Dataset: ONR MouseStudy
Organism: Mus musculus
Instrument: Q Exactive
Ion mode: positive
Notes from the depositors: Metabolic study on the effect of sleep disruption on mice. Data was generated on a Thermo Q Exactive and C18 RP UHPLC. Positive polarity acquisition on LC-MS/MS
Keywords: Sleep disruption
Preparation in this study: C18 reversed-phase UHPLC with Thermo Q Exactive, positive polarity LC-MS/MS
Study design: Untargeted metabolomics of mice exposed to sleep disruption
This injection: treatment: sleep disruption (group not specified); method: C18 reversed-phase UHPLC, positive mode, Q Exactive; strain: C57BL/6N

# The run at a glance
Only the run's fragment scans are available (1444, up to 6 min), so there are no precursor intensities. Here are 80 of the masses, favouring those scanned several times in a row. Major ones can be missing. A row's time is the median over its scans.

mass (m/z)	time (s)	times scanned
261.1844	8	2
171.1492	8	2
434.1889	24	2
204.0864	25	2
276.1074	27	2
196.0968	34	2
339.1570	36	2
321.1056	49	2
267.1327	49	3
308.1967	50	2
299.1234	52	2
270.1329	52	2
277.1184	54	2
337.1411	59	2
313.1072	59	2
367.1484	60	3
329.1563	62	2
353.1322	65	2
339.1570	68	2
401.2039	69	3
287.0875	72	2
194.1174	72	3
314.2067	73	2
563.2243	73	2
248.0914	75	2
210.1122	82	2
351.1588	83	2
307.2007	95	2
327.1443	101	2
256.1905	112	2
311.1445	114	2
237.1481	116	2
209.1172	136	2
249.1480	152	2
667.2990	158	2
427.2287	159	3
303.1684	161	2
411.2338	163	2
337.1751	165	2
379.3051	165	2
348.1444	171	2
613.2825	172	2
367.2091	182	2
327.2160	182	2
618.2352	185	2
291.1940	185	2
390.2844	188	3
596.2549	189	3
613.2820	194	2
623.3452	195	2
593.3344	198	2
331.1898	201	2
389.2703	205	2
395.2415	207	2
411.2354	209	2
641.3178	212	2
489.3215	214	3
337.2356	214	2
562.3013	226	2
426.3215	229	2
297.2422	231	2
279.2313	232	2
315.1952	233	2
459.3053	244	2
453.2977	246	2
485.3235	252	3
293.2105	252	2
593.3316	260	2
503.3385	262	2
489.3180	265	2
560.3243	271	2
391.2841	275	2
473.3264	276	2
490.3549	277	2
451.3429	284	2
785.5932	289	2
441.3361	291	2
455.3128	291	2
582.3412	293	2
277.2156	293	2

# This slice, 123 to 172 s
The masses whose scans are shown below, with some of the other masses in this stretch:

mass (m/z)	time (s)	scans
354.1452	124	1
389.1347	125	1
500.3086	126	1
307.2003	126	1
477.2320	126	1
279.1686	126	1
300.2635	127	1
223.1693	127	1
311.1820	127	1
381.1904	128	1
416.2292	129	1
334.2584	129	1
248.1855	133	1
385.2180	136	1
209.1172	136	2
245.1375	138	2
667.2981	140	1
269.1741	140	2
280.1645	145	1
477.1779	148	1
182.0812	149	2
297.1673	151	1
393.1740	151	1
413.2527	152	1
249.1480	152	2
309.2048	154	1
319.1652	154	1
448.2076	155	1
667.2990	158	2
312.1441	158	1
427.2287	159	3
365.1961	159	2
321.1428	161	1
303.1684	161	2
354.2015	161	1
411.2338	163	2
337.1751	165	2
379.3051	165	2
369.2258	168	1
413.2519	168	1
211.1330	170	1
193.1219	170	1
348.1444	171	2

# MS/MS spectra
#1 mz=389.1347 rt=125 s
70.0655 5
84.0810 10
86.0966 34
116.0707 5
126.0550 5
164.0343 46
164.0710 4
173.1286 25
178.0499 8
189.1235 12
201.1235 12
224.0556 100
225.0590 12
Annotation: C19H21N2O7+; most likely C19H20N2O7 as [M+H]+. No structure assigned. (p = 0.85). Likely class: Carboxylic acids and derivatives. This scan alone may not settle the call.
Assigned peaks: 70.0655 C4H8N+ | 84.0810 C5H10N+ | 86.0966 C5H12N+ | 116.0707 C5H10NO2+ | 126.0550 C6H8NO2+ | 164.0343 C8H6NO3+ | 164.0710 C9H10NO2+ | 178.0499 C9H8NO3+ | 224.0556 C10H10NO5+ (C9H11NO2 lost)

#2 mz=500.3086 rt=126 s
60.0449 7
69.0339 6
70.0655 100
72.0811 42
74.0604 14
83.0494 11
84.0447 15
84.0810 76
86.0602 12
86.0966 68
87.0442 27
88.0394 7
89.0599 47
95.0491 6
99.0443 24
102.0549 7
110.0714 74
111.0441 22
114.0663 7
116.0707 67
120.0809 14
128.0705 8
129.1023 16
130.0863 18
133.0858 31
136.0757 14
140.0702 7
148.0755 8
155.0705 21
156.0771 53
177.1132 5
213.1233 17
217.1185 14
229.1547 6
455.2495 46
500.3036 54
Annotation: Mass differences fit C2H7N to 455.2495. By mass alone: 120.0809 C8H10N+, 116.0707 C5H10NO2+, 102.0549 C4H8NO2+, 89.0599 C4H9O2+, 88.0394 C3H6NO2+, 87.0442 C4H7O2+, 86.0966 C5H12N+, 86.0602 C4H8NO+, 84.0810 C5H10N+, 84.0447 C4H6NO+, 74.0604 C3H8NO+, 72.0811 C4H10N+, 70.0655 C4H8N+, 60.0449 C2H6NO+.

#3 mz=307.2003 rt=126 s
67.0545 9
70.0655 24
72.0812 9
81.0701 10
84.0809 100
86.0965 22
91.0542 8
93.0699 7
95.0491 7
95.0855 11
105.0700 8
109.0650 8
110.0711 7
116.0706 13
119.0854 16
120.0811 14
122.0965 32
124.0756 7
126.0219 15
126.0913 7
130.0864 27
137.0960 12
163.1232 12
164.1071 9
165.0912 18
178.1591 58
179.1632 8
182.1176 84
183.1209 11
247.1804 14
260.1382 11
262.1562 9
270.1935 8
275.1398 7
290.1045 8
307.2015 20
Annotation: Best ion formula, uncertain: C17H27N2O3+. This spectrum alone may not be enough to confirm it. (p = 0.70).
Assigned peaks: 67.0545 C5H7+ | 70.0655 C4H8N+ | 72.0812 C4H10N+ | 81.0701 C6H9+ | 84.0809 C5H10N+ | 86.0965 C5H12N+ | 91.0542 C7H7+ | 93.0699 C7H9+ | 95.0491 C6H7O+ | 95.0855 C7H11+ | 105.0700 C8H9+ | 109.0650 C7H9O+ (C10H18N2O2 lost) | 116.0706 C5H10NO2+ (C12H17NO lost) | 119.0854 C9H11+ (C8H16N2O3 lost) | 120.0811 C8H10N+ (C9H17NO3 lost) | 122.0965 C8H12N+ (C9H15NO3 lost) | 124.0756 C7H10NO+ (C10H17NO2 lost) | 126.0913 C7H12NO+ (C10H15NO2 lost) | 130.0864 C6H12NO2+ (C11H15NO lost) | 137.0960 C9H13O+ (C8H14N2O2 lost) | 163.1232 C10H15N2+ (C7H12O3 lost) | 164.1071 C10H14NO+ (C7H13NO2 lost) | 165.0912 C10H13O2+ (C7H14N2O lost) | 178.1591 C12H20N+ (C5H7NO3 lost) | 182.1176 C10H16NO2+ (C7H11NO lost) | 247.1804 C15H23N2O+ (C2H4O2 lost) | 307.2015 precursor

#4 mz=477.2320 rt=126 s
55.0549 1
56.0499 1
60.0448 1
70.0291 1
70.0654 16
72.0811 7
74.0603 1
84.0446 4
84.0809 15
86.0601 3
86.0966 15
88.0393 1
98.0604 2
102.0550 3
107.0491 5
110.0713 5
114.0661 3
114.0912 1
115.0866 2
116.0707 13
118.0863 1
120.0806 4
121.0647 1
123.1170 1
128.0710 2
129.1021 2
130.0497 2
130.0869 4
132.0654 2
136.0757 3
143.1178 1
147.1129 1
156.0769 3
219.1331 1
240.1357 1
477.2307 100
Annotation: By mass alone: 132.0654 C5H10NO3+, 130.0497 C5H8NO3+, 123.1170 C9H15+, 120.0806 C8H10N+, 118.0863 C5H12NO2+, 116.0707 C5H10NO2+, 115.0866 C5H11N2O+, 102.0550 C4H8NO2+, 88.0393 C3H6NO2+, 86.0966 C5H12N+, 86.0601 C4H8NO+, 84.0809 C5H10N+, 84.0446 C4H6NO+, 74.0603 C3H8NO+, 72.0811 C4H10N+, 70.0654 C4H8N+, 70.0291 C3H4NO+, 60.0448 C2H6NO+, 56.0499 C3H6N+, 55.0549 C4H7+.

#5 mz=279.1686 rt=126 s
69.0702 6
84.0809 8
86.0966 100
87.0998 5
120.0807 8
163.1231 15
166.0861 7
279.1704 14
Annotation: C15H23N2O3+; most likely C15H22N2O3 as [M+H]+. No structure assigned. (p = 0.99). Likely class: Carboxylic acids and derivatives.
Assigned peaks: 69.0702 C5H9+ | 84.0809 C5H10N+ (C10H13NO3 lost) | 86.0966 C5H12N+ (C10H11NO3 lost) | 120.0807 C8H10N+ (C7H13NO3 lost) | 163.1231 C10H15N2+ (C5H8O3 lost) | 166.0861 C9H12NO2+ (C6H11NO lost) | 279.1704 precursor
Chance of each structure for C15H22N2O3 [M+H]+: H-Ile-Phe, CCC(C)C(N)C(=O)NC(Cc1ccccc1)C(=O)O: 21% | H-Leu-Phe-OH, CC(C)CC(N)C(=O)NC(Cc1ccccc1)C(=O)O: 14% | none of these: 65%

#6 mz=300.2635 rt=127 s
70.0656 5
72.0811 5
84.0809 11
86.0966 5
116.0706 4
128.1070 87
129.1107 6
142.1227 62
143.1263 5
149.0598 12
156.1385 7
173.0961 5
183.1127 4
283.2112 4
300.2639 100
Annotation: Tentative formulas, best first: C16H34N3O2+, score 0.88. If right, neutral C16H33N3O2, [M+H]+. Assuming C16H34N3O2+: peaks explained: 156.1385 C9H18NO+, 149.0598 C9H9O2+, 142.1227 C8H16NO+, 128.1070 C7H14NO+, 116.0706 C5H10NO2+, 86.0966 C5H12N+, 84.0809 C5H10N+, 72.0811 C4H10N+, 70.0656 C4H8N+.

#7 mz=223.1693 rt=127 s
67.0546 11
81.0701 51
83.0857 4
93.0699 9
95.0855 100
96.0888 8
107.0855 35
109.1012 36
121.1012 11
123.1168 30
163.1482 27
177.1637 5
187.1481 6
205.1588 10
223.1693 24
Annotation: C14H23O2+; most likely C14H22O2 as [M+H]+. No structure assigned. (p = 0.80).
Assigned peaks: 67.0546 C5H7+ (C9H16O2 lost) | 81.0701 C6H9+ (C8H14O2 lost) | 83.0857 C6H11+ (C8H12O2 lost) | 93.0699 C7H9+ (C7H14O2 lost) | 95.0855 C7H11+ (C7H12O2 lost) | 107.0855 C8H11+ (C6H12O2 lost) | 109.1012 C8H13+ (C6H10O2 lost) | 123.1168 C9H15+ (C5H8O2 lost) | 163.1482 C12H19+ (C2H4O2 lost) | 177.1637 C13H21+ (CH2O2 lost) | 187.1481 C14H19+ (2 H2O lost) | 205.1588 C14H21O+ (H2O lost) | 223.1693 precursor

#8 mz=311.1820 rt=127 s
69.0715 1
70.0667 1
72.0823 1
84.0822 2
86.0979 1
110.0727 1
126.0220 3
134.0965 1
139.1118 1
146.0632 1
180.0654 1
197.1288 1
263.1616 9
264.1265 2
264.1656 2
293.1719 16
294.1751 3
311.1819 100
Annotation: Mass differences fit H2O to 293.1719. Tentative formulas, best first: C12H27N2O7+, score 0.58. If right, neutral C12H26N2O7, [M+H]+. Assuming C12H27N2O7+: fragment formulas: 293.1719 C12H25N2O6+, 263.1616 C11H23N2O5+, 197.1288 C10H17N2O2+, 180.0654 C9H10NO3+, 139.1118 C9H15O+, 134.0965 C9H12N+.

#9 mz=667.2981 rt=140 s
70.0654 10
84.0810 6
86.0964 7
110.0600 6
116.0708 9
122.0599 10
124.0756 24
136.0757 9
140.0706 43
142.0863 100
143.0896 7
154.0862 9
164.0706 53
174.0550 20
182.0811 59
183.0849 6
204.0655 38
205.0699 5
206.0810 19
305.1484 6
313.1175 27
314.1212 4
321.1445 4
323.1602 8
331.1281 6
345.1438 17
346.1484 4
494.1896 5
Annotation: Best ion formula, uncertain: C34H43N4O10+. (p = 0.59).
Assigned peaks: 70.0654 C4H8N+ | 84.0810 C5H10N+ | 86.0964 C5H12N+ | 110.0600 C6H8NO+ | 116.0708 C5H10NO2+ | 122.0599 C7H8NO+ | 124.0756 C7H10NO+ | 136.0757 C8H10NO+ | 140.0706 C7H10NO2+ | 142.0863 C7H12NO2+ | 154.0862 C8H12NO2+ | 164.0706 C9H10NO2+ | 174.0550 C10H8NO2+ | 182.0811 C9H12NO3+ | 204.0655 C11H10NO3+ | 206.0810 C11H12NO3+ | 305.1484 C16H21N2O4+ | 313.1175 C17H17N2O4+ | 321.1445 C16H21N2O5+ | 323.1602 C16H23N2O5+ | 331.1281 C17H19N2O5+ | 345.1438 C18H21N2O5+

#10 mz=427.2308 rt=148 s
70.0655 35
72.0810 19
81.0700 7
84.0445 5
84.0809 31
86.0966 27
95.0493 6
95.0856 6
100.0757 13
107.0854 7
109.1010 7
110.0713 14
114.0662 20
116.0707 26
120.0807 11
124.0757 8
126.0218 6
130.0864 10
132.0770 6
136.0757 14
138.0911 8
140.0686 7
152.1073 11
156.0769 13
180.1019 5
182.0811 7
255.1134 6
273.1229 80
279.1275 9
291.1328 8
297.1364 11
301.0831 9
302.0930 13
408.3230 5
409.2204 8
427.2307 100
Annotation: By mass alone: 120.0807 C8H10N+, 116.0707 C5H10NO2+, 109.1010 C8H13+, 107.0854 C8H11+, 95.0856 C7H11+, 86.0966 C5H12N+, 84.0809 C5H10N+, 84.0445 C4H6NO+, 81.0700 C6H9+, 72.0810 C4H10N+, 70.0655 C4H8N+.

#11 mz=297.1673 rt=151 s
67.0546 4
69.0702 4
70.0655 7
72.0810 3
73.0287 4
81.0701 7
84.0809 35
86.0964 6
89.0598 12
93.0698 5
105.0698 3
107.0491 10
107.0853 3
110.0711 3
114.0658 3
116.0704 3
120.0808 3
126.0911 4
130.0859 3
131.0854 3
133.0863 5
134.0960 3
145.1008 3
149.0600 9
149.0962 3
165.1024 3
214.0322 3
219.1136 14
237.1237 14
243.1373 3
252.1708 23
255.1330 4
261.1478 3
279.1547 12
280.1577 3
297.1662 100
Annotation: By mass alone: 145.1008 C11H13+, 131.0854 C10H11+, 120.0808 C8H10N+, 116.0704 C5H10NO2+, 107.0853 C8H11+, 105.0698 C8H9+, 93.0698 C7H9+, 89.0598 C4H9O2+, 86.0964 C5H12N+, 84.0809 C5H10N+, 81.0701 C6H9+, 73.0287 C3H5O2+, 72.0810 C4H10N+, 70.0655 C4H8N+, 69.0702 C5H9+, 67.0546 C5H7+.

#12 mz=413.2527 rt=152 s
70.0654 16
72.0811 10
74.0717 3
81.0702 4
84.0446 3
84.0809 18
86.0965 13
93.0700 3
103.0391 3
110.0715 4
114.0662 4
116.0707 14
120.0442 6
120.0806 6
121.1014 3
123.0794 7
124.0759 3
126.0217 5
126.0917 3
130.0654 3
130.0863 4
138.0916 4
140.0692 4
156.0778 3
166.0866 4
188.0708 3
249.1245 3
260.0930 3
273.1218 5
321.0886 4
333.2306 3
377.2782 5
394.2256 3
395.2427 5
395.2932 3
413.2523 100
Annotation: Best ion formula, uncertain: C23H33N4O3+. This scan alone may not settle the call. (p = 0.68).
Assigned peaks: 70.0654 C4H8N+ | 72.0811 C4H10N+ | 81.0702 C6H9+ | 84.0446 C4H6NO+ | 84.0809 C5H10N+ | 86.0965 C5H12N+ | 93.0700 C7H9+ | 103.0391 C4H7O3+ | 110.0715 C5H8N3+ | 114.0662 C4H8N3O+ | 116.0707 C5H10NO2+ | 120.0442 C7H6NO+ | 120.0806 C8H10N+ | 124.0759 C7H10NO+ | 126.0917 C7H12NO+ | 130.0654 C9H8N+ | 130.0863 C6H12NO2+ | 138.0916 C8H12NO+ | 166.0866 C9H12NO2+ | 188.0708 C11H10NO2+ | 249.1245 C13H17N2O3+ (C10H16N2 lost) | 273.1218 C15H17N2O3+ (C8H16N2 lost) | 395.2427 C23H31N4O2+ (H2O lost) | 413.2523 precursor

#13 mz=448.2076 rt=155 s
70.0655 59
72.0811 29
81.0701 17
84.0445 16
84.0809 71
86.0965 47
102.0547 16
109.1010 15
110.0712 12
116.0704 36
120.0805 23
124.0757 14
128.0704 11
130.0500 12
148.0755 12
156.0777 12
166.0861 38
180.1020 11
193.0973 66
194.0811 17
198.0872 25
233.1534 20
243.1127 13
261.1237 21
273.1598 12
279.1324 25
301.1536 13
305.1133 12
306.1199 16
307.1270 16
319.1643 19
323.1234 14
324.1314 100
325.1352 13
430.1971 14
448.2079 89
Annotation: Mass differences fit H2O to 430.1971, C5H7NO3 to 319.1643. Tentative formulas, best first: C20H35NO8P+, score 0.53; C22H30N3O7+, score 0.46. If right, neutral C20H34NO8P, [M+H]+. Assuming C20H35NO8P+: fragments: 430.1971 C20H33NO7P+, 323.1234 C13H24O7P+, 319.1643 C15H28O5P+, 305.1133 C13H22O6P+, 273.1598 C14H26O3P+, 261.1237 C12H22O4P+, 243.1127 C12H20O3P+, 233.1534 C15H21O2+, 194.0811 C10H12NO3+, 193.0973 C8H18O3P+, 180.1020 C10H14NO2+, 166.0861 C9H12NO2+, 156.0777 C4H15NO3P+, 148.0755 C9H10NO+, 130.0500 C5H8NO3+, 128.0704 C6H10NO2+, 124.0757 C7H10NO+, 120.0805 C8H10N+, 116.0704 C5H10NO2+, 109.1010 C8H13+, 102.0547 C4H8NO2+, 86.0965 C5H12N+, 84.0809 C5H10N+, 84.0445 C4H6NO+, 81.0701 C6H9+, 72.0811 C4H10N+, 70.0655 C4H8N+.

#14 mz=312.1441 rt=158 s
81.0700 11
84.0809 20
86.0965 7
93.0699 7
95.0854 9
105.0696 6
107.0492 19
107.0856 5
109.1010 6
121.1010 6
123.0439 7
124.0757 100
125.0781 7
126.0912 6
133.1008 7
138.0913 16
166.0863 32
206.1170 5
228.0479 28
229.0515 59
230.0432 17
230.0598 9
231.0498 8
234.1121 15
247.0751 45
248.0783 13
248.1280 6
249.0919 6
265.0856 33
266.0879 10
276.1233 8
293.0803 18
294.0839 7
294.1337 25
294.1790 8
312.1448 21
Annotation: Likely metal adduct ion. (p = 0.59)

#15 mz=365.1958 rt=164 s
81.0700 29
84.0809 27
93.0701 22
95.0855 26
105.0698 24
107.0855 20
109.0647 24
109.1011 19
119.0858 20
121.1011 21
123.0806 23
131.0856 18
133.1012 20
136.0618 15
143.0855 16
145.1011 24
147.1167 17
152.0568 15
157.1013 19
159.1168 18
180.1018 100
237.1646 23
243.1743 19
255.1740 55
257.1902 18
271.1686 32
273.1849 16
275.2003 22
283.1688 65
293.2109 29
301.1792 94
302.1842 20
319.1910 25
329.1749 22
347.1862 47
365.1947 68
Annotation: Mass differences fit H2O to 347.1862, 2 H2O to 329.1749, CH2O2 to 319.1910, CH2O2 + H2O to 301.1792. By mass alone: 159.1168 C12H15+, 157.1013 C12H13+, 147.1167 C11H15+, 145.1011 C11H13+, 143.0855 C11H11+, 131.0856 C10H11+, 119.0858 C9H11+, 109.1011 C8H13+, 107.0855 C8H11+, 105.0698 C8H9+, 95.0855 C7H11+, 93.0701 C7H9+, 84.0809 C5H10N+, 81.0700 C6H9+. Tentative formulas, best first: C21H25N4O2+, score 0.25.

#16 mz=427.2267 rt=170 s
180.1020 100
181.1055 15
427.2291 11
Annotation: Tentative formulas, best first: C21H35N2O5S+, score 0.26.

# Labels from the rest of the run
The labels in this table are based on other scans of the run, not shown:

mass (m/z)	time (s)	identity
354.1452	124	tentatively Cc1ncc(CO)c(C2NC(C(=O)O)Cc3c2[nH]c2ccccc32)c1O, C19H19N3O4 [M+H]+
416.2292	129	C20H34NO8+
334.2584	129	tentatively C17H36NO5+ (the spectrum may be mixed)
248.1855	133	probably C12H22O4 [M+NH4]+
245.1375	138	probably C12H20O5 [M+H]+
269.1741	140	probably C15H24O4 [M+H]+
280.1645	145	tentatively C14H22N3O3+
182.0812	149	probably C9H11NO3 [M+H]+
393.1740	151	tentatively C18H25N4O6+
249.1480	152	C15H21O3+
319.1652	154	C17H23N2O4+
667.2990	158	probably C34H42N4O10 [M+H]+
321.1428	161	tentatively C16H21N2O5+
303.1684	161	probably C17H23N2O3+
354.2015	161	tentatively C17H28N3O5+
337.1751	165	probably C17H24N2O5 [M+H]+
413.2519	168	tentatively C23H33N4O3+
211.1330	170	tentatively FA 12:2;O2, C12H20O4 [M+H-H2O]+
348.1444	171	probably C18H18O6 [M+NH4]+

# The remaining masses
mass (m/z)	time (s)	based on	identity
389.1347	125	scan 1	probably C19H20N2O7 [M+H]+
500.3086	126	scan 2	not assigned
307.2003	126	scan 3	tentatively C17H27N2O3+
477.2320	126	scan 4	not assigned
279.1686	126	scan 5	probably C15H22N2O3 [M+H]+
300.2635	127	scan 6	not assigned
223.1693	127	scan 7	probably C14H22O2 [M+H]+
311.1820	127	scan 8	not assigned
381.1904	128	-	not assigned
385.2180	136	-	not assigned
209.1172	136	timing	probably [M+H-2H2O]+ of the molecule that gives 245.1375 (C12H20O5)
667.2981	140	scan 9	tentatively C34H43N4O10+
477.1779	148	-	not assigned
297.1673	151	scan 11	not assigned
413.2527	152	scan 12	tentatively C23H33N4O3+
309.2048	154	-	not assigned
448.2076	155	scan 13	not assigned
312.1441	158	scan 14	probably a metal adduct ion
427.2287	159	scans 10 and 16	not assigned
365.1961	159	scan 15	not assigned
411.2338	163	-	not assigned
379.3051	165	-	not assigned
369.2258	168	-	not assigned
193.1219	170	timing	probably [M+H-2H2O]+ of the molecule that gives 211.1330 (tentatively FA 12:2;O2)

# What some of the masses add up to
- At 138 s, 2 masses probably come from one molecule, C12H20O5: 245.1375 [M+H]+ and 209.1172 [M+H-2H2O]+.
- At 170 s, 2 masses probably come from one molecule, tentatively FA 12:2;O2 (C12H20O4): 211.1330 [M+H-H2O]+ and 193.1219 [M+H-2H2O]+.